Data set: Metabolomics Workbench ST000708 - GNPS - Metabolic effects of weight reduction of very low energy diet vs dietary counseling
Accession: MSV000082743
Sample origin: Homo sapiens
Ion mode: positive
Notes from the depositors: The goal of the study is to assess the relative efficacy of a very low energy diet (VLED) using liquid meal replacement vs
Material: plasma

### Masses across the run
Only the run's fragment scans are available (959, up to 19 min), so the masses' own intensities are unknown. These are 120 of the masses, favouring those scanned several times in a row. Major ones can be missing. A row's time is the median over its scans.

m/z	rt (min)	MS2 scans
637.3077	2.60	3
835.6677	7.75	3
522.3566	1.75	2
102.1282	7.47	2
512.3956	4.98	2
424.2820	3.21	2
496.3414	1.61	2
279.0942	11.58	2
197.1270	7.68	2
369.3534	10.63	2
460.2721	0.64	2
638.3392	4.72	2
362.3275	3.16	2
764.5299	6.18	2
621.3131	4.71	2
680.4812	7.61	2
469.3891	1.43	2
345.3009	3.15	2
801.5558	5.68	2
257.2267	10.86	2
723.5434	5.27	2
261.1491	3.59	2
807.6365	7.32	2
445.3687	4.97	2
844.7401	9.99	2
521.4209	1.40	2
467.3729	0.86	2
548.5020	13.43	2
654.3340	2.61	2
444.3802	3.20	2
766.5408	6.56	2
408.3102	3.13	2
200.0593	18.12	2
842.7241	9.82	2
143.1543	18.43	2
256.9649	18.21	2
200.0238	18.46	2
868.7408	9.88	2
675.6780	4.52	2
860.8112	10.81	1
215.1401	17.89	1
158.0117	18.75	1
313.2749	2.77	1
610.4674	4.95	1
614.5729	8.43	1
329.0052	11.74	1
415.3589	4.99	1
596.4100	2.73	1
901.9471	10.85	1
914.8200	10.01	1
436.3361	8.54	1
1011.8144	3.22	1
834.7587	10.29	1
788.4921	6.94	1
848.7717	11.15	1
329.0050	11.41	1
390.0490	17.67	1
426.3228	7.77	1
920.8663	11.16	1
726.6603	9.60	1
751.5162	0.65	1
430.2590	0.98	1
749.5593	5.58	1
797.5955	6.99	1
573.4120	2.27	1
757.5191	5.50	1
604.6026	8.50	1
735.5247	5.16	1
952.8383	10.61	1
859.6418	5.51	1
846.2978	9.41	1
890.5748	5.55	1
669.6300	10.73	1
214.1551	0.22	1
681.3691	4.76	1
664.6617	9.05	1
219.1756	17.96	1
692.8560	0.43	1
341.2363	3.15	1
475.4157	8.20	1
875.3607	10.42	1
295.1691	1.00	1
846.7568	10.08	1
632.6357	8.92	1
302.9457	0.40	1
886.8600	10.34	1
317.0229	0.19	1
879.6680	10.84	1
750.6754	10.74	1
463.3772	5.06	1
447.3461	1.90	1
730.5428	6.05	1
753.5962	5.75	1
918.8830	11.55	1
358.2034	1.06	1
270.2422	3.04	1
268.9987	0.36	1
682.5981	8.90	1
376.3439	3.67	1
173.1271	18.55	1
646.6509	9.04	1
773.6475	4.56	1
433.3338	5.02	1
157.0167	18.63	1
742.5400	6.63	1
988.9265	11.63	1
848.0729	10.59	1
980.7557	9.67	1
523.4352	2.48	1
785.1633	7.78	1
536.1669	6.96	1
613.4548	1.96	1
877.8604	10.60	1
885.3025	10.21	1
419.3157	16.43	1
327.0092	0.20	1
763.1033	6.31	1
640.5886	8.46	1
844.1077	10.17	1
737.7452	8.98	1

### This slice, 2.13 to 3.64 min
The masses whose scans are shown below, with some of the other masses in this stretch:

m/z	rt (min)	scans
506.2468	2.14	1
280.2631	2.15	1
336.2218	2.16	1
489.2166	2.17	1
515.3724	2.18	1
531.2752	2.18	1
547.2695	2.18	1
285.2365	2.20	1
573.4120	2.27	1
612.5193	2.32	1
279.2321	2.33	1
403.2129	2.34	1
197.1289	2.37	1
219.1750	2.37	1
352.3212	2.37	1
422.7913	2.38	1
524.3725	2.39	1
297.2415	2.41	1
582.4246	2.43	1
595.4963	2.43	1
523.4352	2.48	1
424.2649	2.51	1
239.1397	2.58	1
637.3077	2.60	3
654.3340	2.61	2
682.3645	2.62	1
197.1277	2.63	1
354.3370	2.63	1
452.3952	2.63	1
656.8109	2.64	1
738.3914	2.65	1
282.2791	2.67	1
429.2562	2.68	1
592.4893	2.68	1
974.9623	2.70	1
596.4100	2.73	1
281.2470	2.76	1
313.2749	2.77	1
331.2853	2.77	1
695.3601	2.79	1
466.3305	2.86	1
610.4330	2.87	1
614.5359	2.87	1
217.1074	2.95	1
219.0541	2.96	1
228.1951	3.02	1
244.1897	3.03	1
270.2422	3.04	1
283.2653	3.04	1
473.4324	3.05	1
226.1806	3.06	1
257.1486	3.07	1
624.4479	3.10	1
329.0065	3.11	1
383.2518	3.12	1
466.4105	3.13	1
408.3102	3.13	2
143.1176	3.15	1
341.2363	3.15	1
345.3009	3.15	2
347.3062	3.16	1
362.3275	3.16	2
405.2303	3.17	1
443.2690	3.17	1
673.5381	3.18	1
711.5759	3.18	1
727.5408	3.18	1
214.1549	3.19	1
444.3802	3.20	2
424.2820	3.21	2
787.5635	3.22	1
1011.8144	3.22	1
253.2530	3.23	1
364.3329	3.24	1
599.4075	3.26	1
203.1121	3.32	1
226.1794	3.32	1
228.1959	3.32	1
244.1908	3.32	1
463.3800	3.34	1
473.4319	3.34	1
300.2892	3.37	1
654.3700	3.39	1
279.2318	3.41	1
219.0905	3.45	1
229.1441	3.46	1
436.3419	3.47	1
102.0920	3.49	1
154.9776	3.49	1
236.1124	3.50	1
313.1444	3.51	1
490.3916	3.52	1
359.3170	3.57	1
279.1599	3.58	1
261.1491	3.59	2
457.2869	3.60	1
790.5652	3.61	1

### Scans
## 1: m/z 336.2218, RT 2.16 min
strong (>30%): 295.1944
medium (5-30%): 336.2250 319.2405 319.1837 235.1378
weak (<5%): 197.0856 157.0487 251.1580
Ranked ion formulas (unconfirmed): C16H34NO4S+, score 0.26; C19H31ClN3+, score 0.12.

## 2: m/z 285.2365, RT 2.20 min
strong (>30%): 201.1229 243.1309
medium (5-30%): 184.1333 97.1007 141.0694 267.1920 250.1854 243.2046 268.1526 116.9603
Low-mass fragments fit 97.1007 C7H13+.

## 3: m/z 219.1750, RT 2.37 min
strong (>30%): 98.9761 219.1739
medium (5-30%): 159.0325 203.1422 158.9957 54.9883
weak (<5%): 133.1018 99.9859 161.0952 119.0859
Tentative composition C15H23O+. The call may need more than this one scan. Much of the strong signal is not assigned to this ion.

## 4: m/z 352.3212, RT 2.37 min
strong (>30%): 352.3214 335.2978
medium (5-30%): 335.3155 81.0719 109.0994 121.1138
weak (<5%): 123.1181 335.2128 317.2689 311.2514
Fragments: 335.2978 C22H39O2+, 123.1181 C9H15+. Composition C22H42NO2+; not identified further.

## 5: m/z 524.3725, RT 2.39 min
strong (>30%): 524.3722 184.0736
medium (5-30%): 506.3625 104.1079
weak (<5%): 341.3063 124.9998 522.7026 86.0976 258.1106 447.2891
Peaks explained: 506.3625 C26H53NO6P+, 184.0736 C5H15NO4P+. Lipid: LPC 18:0 (C26H54NO7P, [M+H]+). Branching and the place of the chain on the backbone are not determined.

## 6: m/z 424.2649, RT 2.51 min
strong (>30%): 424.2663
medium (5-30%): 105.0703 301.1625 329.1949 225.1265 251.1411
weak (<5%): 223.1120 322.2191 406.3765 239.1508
Ranked ion formulas (unconfirmed): C22H38N3O3S+, score 0.63. If right, neutral C22H37N3O3S, [M+H]+. Under C22H38N3O3S+: fragments: 329.1949 C21H29OS+, 301.1625 C19H25OS+, 251.1411 C13H19N2O3+, 105.0703 C8H9+.

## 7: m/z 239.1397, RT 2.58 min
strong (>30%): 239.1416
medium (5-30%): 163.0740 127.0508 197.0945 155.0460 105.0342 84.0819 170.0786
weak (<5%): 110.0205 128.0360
Tentative composition C12H19N2O3+. The call may need more than this one scan.

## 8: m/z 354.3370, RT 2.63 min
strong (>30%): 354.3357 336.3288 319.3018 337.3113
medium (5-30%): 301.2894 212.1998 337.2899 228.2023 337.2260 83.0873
Assigned product ions: 337.3113 C22H41O2+, 336.3288 C22H42NO+, 319.3018 C22H39O+, 301.2894 C22H37+. Composition C22H44NO2+; not identified further.

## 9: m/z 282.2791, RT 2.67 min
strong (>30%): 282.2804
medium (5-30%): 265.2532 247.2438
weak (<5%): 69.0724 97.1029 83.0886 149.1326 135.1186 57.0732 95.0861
Assigned product ions: 265.2532 C18H33O+, 247.2438 C18H31+. Composition C18H36NO+; not identified further. Class: Fatty Acyls.

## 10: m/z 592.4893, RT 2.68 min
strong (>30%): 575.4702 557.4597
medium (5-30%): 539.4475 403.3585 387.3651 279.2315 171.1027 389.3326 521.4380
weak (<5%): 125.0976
Assigned product ions: 575.4702 C36H63O5+, 557.4597 C36H61O4+, 539.4475 C36H59O3+, 403.3585 C27H47O2+, 387.3651 C27H47O+, 279.2315 C18H31O2+. C36H66NO5+; most likely C36H62O5 as [M+NH4]+. No structure assigned.

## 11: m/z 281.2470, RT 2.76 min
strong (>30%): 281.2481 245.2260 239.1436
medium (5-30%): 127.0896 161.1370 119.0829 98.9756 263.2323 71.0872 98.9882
Precursor loses 2 H2O to 245.2260.

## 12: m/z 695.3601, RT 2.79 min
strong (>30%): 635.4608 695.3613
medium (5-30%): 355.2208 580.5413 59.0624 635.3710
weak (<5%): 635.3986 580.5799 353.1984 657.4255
Tentative composition C35H57N2O8P2+. This ion alone may not settle the call.

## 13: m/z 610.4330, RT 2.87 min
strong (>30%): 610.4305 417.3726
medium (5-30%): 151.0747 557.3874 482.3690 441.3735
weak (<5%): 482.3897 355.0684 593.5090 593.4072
C34H60NO8+; most likely C34H56O8 as [M+NH4]+. No structure assigned. Class: Prenol lipids.
Structure candidates for C34H56O8 [M+NH4]+, most likely first:
Cc1c(OC2OC(C(=O)O)C(O)C(O)C2O)cc2c(c1C)OC(C)(CCCC(C)CCCC(C)CCCC(C)C)CC2 (in silico) 0.19
something else 0.81

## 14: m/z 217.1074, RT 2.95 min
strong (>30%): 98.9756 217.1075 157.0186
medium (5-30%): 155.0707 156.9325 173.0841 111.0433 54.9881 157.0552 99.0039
Tentative composition C10H17O5+. The call may need more than this one scan. Much of the strong signal is not assigned to this ion.

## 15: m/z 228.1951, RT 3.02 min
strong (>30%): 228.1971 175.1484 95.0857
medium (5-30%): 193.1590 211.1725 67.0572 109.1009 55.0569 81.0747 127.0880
Assigned product ions: 193.1590 C13H21O+, 175.1484 C13H19+, 95.0857 C7H11+. C13H26NO2+; most likely C13H25NO2 as [M+H]+. No structure assigned. Class: Fatty Acyls.
Structure candidates for C13H25NO2 [M+H]+, most likely first:
13-aminotridec-8-enoic acid, NCCCCC=CCCCCCCC(=O)O 0.22
something else 0.78

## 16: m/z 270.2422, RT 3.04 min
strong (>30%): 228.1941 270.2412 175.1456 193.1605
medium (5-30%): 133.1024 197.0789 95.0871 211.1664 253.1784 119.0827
Precursor loses C3H6 to 228.1941.

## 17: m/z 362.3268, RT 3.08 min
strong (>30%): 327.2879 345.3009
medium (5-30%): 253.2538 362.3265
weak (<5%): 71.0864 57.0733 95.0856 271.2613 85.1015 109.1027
Fragment formulas: 345.3009 C20H41O4+, 327.2879 C20H39O3+, 253.2538 C17H33O+, 71.0864 C5H11+. Probably MG 17:0, C20H40O4, as [M+NH4]+.

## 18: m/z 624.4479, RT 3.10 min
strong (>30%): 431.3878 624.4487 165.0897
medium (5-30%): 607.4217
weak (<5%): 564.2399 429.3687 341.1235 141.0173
Fragment formulas: 607.4217 C35H59O8+, 431.3878 C29H51O2+. C35H62NO8+; most likely C35H58O8 as [M+NH4]+. No structure assigned. Class: Prenol lipids.
Structure candidates for C35H58O8 [M+NH4]+, most likely first:
Cc1c(C)c2c(c(C)c1OC1OC(C(=O)O)C(O)C(O)C1O)CCC(C)(CCCC(C)CCCC(C)CCCC(C)C)O2 (in silico) 0.23
something else 0.77

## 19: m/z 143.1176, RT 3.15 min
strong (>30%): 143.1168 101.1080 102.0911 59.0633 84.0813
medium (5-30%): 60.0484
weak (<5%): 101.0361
Precursor loses C2H2O to 101.1080. Low-mass fragments fit 101.1080 C5H13N2+, 84.0813 C5H10N+. Commonly read as 84.0813 (lysine or pipecolate immonium), though other structures fit.

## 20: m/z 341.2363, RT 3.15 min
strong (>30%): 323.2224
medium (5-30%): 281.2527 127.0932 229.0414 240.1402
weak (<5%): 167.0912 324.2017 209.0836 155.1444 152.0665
Ranked ion formulas (unconfirmed): C20H29N4O+, score 0.11.

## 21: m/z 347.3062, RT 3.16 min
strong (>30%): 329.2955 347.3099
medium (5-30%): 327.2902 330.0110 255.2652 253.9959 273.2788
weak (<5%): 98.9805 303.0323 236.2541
Ranked ion formulas (unconfirmed): C22H39N2O+, score 0.78. If right, neutral C22H38N2O, [M+H]+. Precursor loses H2O to 329.2955.

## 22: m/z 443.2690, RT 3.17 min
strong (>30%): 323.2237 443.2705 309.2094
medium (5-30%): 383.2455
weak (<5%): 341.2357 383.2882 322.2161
Ranked ion formulas (unconfirmed): C20H43O8S+, score 0.15. Precursor loses C2H4O2 to 383.2455.

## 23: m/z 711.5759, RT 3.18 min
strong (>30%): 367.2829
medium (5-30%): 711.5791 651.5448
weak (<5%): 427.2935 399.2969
Comes out with scan 17, and the two masses fit one molecule, C20H40O4, as [M+NH4]+ there and [2M+Na]+ here. Tentatively the lipid MG 17:0 (C20H40O4, [2M+Na]+). This ion alone may not settle the call.

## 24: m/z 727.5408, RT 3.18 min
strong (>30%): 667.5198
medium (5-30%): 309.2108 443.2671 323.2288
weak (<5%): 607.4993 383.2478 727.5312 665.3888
Ranked ion formulas (unconfirmed): C40H76N2O7P+, score 0.14. Precursor loses C2H4O2 to 667.5198.

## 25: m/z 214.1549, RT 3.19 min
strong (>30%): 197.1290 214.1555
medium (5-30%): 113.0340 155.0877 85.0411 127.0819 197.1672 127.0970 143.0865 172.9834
Fragment formulas: 197.1290 C10H17N2O2+, 113.0340 C4H5N2O2+, 85.0411 C3H5N2O+. Tentative composition C10H20N3O2+.

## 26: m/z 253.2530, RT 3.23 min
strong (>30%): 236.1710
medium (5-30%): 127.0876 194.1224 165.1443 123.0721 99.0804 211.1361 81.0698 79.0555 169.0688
Tentative composition C17H33O+. A better scan would help confirm this.

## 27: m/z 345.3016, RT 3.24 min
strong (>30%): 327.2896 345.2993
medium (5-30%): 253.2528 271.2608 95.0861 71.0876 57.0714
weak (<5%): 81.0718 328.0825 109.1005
Elutes with scan 17, and together they fit one molecule, C20H40O4, as [M+NH4]+ there and [M+H]+ here. Assigned product ions: 327.2896 C20H39O3+, 253.2528 C17H33O+. Tentatively the lipid MG 17:0 (C20H40O4, [M+H]+).

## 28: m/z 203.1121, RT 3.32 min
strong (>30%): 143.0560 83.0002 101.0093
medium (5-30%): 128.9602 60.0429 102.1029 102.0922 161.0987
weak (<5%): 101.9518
Low-mass fragments fit 102.1029 C4H12N3+.

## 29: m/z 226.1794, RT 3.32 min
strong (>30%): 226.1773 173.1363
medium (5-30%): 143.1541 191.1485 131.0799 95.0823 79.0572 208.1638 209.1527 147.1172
Precursor loses NH3 to 209.1527.

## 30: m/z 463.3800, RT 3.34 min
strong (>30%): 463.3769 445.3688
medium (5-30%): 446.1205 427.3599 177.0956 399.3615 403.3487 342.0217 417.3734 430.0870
Fragments: 445.3688 C29H49O3+, 427.3599 C29H47O2+, 417.3734 C28H49O2+, 399.3615 C28H47O+. C29H51O4+; most likely C29H50O4 as [M+H]+. No structure assigned.
Structure candidates for C29H50O4 [M+H]+, most likely first:
Alpha-Tocospiro A, CC(=O)C1(O)C(C)=C(C)C(=O)C12CCC(C)(CCCC(C)CCCC(C)CCCC(C)C)O2 0.23
CC(=O)C12OC(C)(CCCC(C)CCCC(C)CCCC(C)C)CCC1(O)C(=O)C(C)=C2C 0.08
CC1=C2CCC(C)(CCCC(C)CCCC(C)CCCC(C)C)OC23OC3(C)C(C)(O)C1=O 0.06
CC1=C(C)C(=O)C2(CCC(C)(CCCC(C)CCCC(C)CCCC(C)C)O2)C(C)(O)C1=O 0.05
something else 0.58

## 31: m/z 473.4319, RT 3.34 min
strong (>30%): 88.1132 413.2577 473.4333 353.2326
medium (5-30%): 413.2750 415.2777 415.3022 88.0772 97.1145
Low-mass fragments fit 88.1132 C5H14N+, 88.0772 C4H10NO+.

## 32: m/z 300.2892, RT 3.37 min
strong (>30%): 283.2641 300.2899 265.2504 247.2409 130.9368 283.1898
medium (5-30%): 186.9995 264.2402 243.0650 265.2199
Fragment formulas: 283.2641 C18H35O2+, 247.2409 C18H31+. Tentative composition C18H38NO2+.

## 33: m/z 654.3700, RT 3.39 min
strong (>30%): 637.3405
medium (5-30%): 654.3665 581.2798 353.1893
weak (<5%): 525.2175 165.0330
Ranked ion formulas (unconfirmed): C30H56NO14+, score 0.58; C34H56NO9S+, score 0.13. If right, neutral C30H52O14, [M+NH4]+. Under C30H56NO14+: assigned product ions: 637.3405 C30H53O14+, 581.2798 C26H45O14+, 353.1893 C26H25O+. Precursor loses NH3 to 637.3405.

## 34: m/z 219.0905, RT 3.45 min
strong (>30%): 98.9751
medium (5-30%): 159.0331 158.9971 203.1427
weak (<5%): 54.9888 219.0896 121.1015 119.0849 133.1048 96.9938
Likely metal adduct ion.

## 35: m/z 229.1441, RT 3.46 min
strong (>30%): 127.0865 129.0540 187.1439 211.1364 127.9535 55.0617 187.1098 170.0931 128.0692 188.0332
Tentative composition C12H21O4+. The call may need more than this one scan.

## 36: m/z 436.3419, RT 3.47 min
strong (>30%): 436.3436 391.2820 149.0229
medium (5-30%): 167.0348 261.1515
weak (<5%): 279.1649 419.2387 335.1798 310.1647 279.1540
C26H46NO4+; most likely C26H42O4 as [M+NH4]+. No structure assigned. Class: Benzene and substituted derivatives. A better scan would help confirm this.

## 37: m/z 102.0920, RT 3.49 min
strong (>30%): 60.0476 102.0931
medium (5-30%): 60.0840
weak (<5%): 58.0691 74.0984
Tentative composition C5H12NO+. Much of the strong signal is not assigned to this ion.

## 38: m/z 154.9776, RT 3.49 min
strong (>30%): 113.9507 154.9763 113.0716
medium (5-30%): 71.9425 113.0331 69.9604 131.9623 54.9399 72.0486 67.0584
Likely inorganic or metal-containing ion.

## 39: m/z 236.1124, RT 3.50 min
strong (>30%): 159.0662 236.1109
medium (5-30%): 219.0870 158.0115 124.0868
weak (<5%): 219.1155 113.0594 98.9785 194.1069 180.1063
Peaks explained: 219.0870 C9H15O6+, 159.0662 C7H11O4+. [M+NH4]+ of C9H14O6; probably triacetin, CC(=O)OCC(COC(C)=O)OC(C)=O or a near isomer.
Structure candidates for C9H14O6 [M+NH4]+, most likely first:
triacetin, CC(=O)OCC(COC(C)=O)OC(C)=O 0.40
something else 0.60

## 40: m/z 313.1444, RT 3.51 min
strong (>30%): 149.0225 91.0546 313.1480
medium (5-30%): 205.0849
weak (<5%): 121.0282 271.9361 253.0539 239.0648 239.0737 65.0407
Assigned product ions: 205.0849 C12H13O3+, 149.0225 C8H5O3+, 121.0282 C7H5O2+, 91.0546 C7H7+. [M+H]+ of C19H20O4; probably Benzyl butyl phthalate, CCCCOC(=O)c1ccccc1C(=O)OCc1ccccc1 or a near isomer. Class: Benzene and substituted derivatives.
Structure candidates for C19H20O4 [M+H]+, most likely first:
Benzyl butyl phthalate, CCCCOC(=O)c1ccccc1C(=O)OCc1ccccc1 0.45
something else 0.55

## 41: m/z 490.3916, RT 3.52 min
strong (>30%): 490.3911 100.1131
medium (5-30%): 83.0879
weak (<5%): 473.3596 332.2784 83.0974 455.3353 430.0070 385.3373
Fragment formulas: 332.2784 C18H38NO4+, 100.1131 C6H14N+. C30H52NO4+; most likely C30H51NO4 as [M+H]+. No structure assigned.

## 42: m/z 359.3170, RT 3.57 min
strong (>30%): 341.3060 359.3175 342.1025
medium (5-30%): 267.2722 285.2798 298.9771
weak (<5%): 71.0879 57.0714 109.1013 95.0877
Probably MG 18:0, C21H42O4, as [M+H]+. A better scan would help confirm this.

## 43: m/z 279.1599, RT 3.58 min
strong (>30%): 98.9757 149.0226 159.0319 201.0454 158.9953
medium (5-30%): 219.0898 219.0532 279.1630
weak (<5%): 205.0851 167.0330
Reads as calcium adduct ion (CaC10H27N2O4+).

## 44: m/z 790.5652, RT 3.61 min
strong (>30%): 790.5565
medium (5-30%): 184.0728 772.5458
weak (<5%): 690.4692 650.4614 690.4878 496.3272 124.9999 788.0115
Assigned product ions: 772.5458 C42H79NO9P+, 184.0728 C5H15NO4P+. Tentative composition C42H81NO10P+. Class: Glycerophospholipids.

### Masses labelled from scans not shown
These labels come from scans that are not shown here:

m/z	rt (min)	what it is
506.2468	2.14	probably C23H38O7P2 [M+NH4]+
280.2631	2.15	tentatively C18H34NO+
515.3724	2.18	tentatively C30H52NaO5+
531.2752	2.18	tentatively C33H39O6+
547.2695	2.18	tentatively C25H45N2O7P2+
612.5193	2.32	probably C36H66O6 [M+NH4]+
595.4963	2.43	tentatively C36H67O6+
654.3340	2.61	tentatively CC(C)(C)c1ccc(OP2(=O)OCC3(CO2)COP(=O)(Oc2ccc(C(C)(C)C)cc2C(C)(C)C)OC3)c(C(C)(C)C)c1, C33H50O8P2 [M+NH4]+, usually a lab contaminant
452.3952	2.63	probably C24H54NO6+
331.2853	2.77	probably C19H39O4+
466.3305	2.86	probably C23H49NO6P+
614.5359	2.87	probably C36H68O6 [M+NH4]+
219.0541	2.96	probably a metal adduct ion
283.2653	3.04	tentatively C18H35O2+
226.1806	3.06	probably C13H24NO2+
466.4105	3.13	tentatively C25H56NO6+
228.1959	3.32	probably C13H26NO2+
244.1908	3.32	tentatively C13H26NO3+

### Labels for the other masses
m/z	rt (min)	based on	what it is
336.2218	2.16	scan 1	unassigned
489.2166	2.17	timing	probably [M+H]+ of the molecule that gives 506.2468 (C23H38O7P2)
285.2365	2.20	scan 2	unassigned
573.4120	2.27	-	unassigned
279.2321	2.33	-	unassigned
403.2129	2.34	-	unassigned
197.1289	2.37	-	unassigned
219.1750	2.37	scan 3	tentatively C15H23O+ (the spectrum may be mixed)
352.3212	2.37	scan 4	C22H42NO2+
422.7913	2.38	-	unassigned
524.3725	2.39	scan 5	LPC 18:0, C26H54NO7P [M+H]+
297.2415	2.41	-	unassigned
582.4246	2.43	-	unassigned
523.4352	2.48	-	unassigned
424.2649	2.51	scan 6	unassigned
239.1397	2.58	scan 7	tentatively C12H19N2O3+
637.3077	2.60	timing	probably [M+H]+ of the molecule that gives 654.3340 (C33H50O8P2), usually a lab contaminant
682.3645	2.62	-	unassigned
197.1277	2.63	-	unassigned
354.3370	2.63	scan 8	C22H44NO2+
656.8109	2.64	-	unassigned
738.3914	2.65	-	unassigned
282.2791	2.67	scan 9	C18H36NO+
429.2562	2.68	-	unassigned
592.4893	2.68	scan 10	probably C36H62O5 [M+NH4]+
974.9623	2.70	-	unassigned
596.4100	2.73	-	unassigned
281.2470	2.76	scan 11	unassigned
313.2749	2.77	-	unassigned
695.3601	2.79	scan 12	tentatively C35H57N2O8P2+
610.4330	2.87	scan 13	probably C34H56O8 [M+NH4]+
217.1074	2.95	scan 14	tentatively C10H17O5+ (the spectrum may be mixed)
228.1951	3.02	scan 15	probably C13H25NO2 [M+H]+
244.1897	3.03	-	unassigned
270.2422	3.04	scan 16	unassigned
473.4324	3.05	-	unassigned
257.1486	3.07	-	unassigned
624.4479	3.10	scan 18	probably C35H58O8 [M+NH4]+
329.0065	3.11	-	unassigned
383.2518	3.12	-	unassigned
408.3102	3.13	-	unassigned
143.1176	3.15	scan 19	unassigned
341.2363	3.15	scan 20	unassigned
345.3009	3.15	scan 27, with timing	probably [M+H]+ of the molecule that gives 362.3275 (likely MG 17:0)
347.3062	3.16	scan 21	unassigned
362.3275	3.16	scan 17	likely MG 17:0, C20H40O4 [M+NH4]+
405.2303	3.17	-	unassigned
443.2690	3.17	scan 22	unassigned
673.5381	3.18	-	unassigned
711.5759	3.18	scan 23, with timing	probably [2M+Na]+ of the molecule that gives 362.3275 (likely MG 17:0)
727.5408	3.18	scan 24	unassigned
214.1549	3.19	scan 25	tentatively C10H20N3O2+
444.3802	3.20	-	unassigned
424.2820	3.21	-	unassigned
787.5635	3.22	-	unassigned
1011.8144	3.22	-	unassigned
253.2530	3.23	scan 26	tentatively C17H33O+
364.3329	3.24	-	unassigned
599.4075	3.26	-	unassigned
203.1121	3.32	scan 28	unassigned
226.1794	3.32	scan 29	unassigned
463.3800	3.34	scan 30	probably C29H50O4 [M+H]+
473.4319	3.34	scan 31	unassigned
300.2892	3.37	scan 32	tentatively C18H38NO2+
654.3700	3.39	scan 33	unassigned
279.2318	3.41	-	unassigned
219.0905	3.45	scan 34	probably a metal adduct ion
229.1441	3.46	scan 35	tentatively C12H21O4+
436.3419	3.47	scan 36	probably C26H42O4 [M+NH4]+
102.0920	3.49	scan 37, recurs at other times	tentatively C5H12NO+ (the spectrum may be mixed) (perhaps background, or a peak's tail)
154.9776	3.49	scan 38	probably an inorganic or metal-containing ion
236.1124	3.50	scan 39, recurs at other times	likely triacetin or an isomer, C9H14O6 [M+NH4]+ (perhaps background, or a peak's tail)
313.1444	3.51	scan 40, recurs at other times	likely Benzyl butyl phthalate or an isomer, C19H20O4 [M+H]+, usually a lab contaminant (perhaps background, or a peak's tail)
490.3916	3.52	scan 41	probably C30H51NO4 [M+H]+
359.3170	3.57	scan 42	likely MG 18:0, C21H42O4 [M+H]+
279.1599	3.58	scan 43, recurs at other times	probably a calcium adduct ion (perhaps background, or a peak's tail)
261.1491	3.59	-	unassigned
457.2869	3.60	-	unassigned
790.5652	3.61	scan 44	tentatively C42H81NO10P+

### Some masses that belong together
- At 2.14 min, 2 masses probably come from one molecule, C23H38O7P2: 506.2468 [M+NH4]+ and 489.2166 [M+H]+.
- At 2.61 min, 2 masses probably come from one molecule, tentatively CC(C)(C)c1ccc(OP2(=O)OCC3(CO2)COP(=O)(Oc2ccc(C(C)(C)C)cc2C(C)(C)C)OC3)c(C(C)(C)C)c1 (C33H50O8P2), usually a lab contaminant: 654.3340 [M+NH4]+ and 637.3077 [M+H]+.
- At 3.16 min, 3 masses probably come from one molecule, likely MG 17:0 (C20H40O4): 362.3275 [M+NH4]+, 345.3009 [M+H]+ and 711.5759 [2M+Na]+.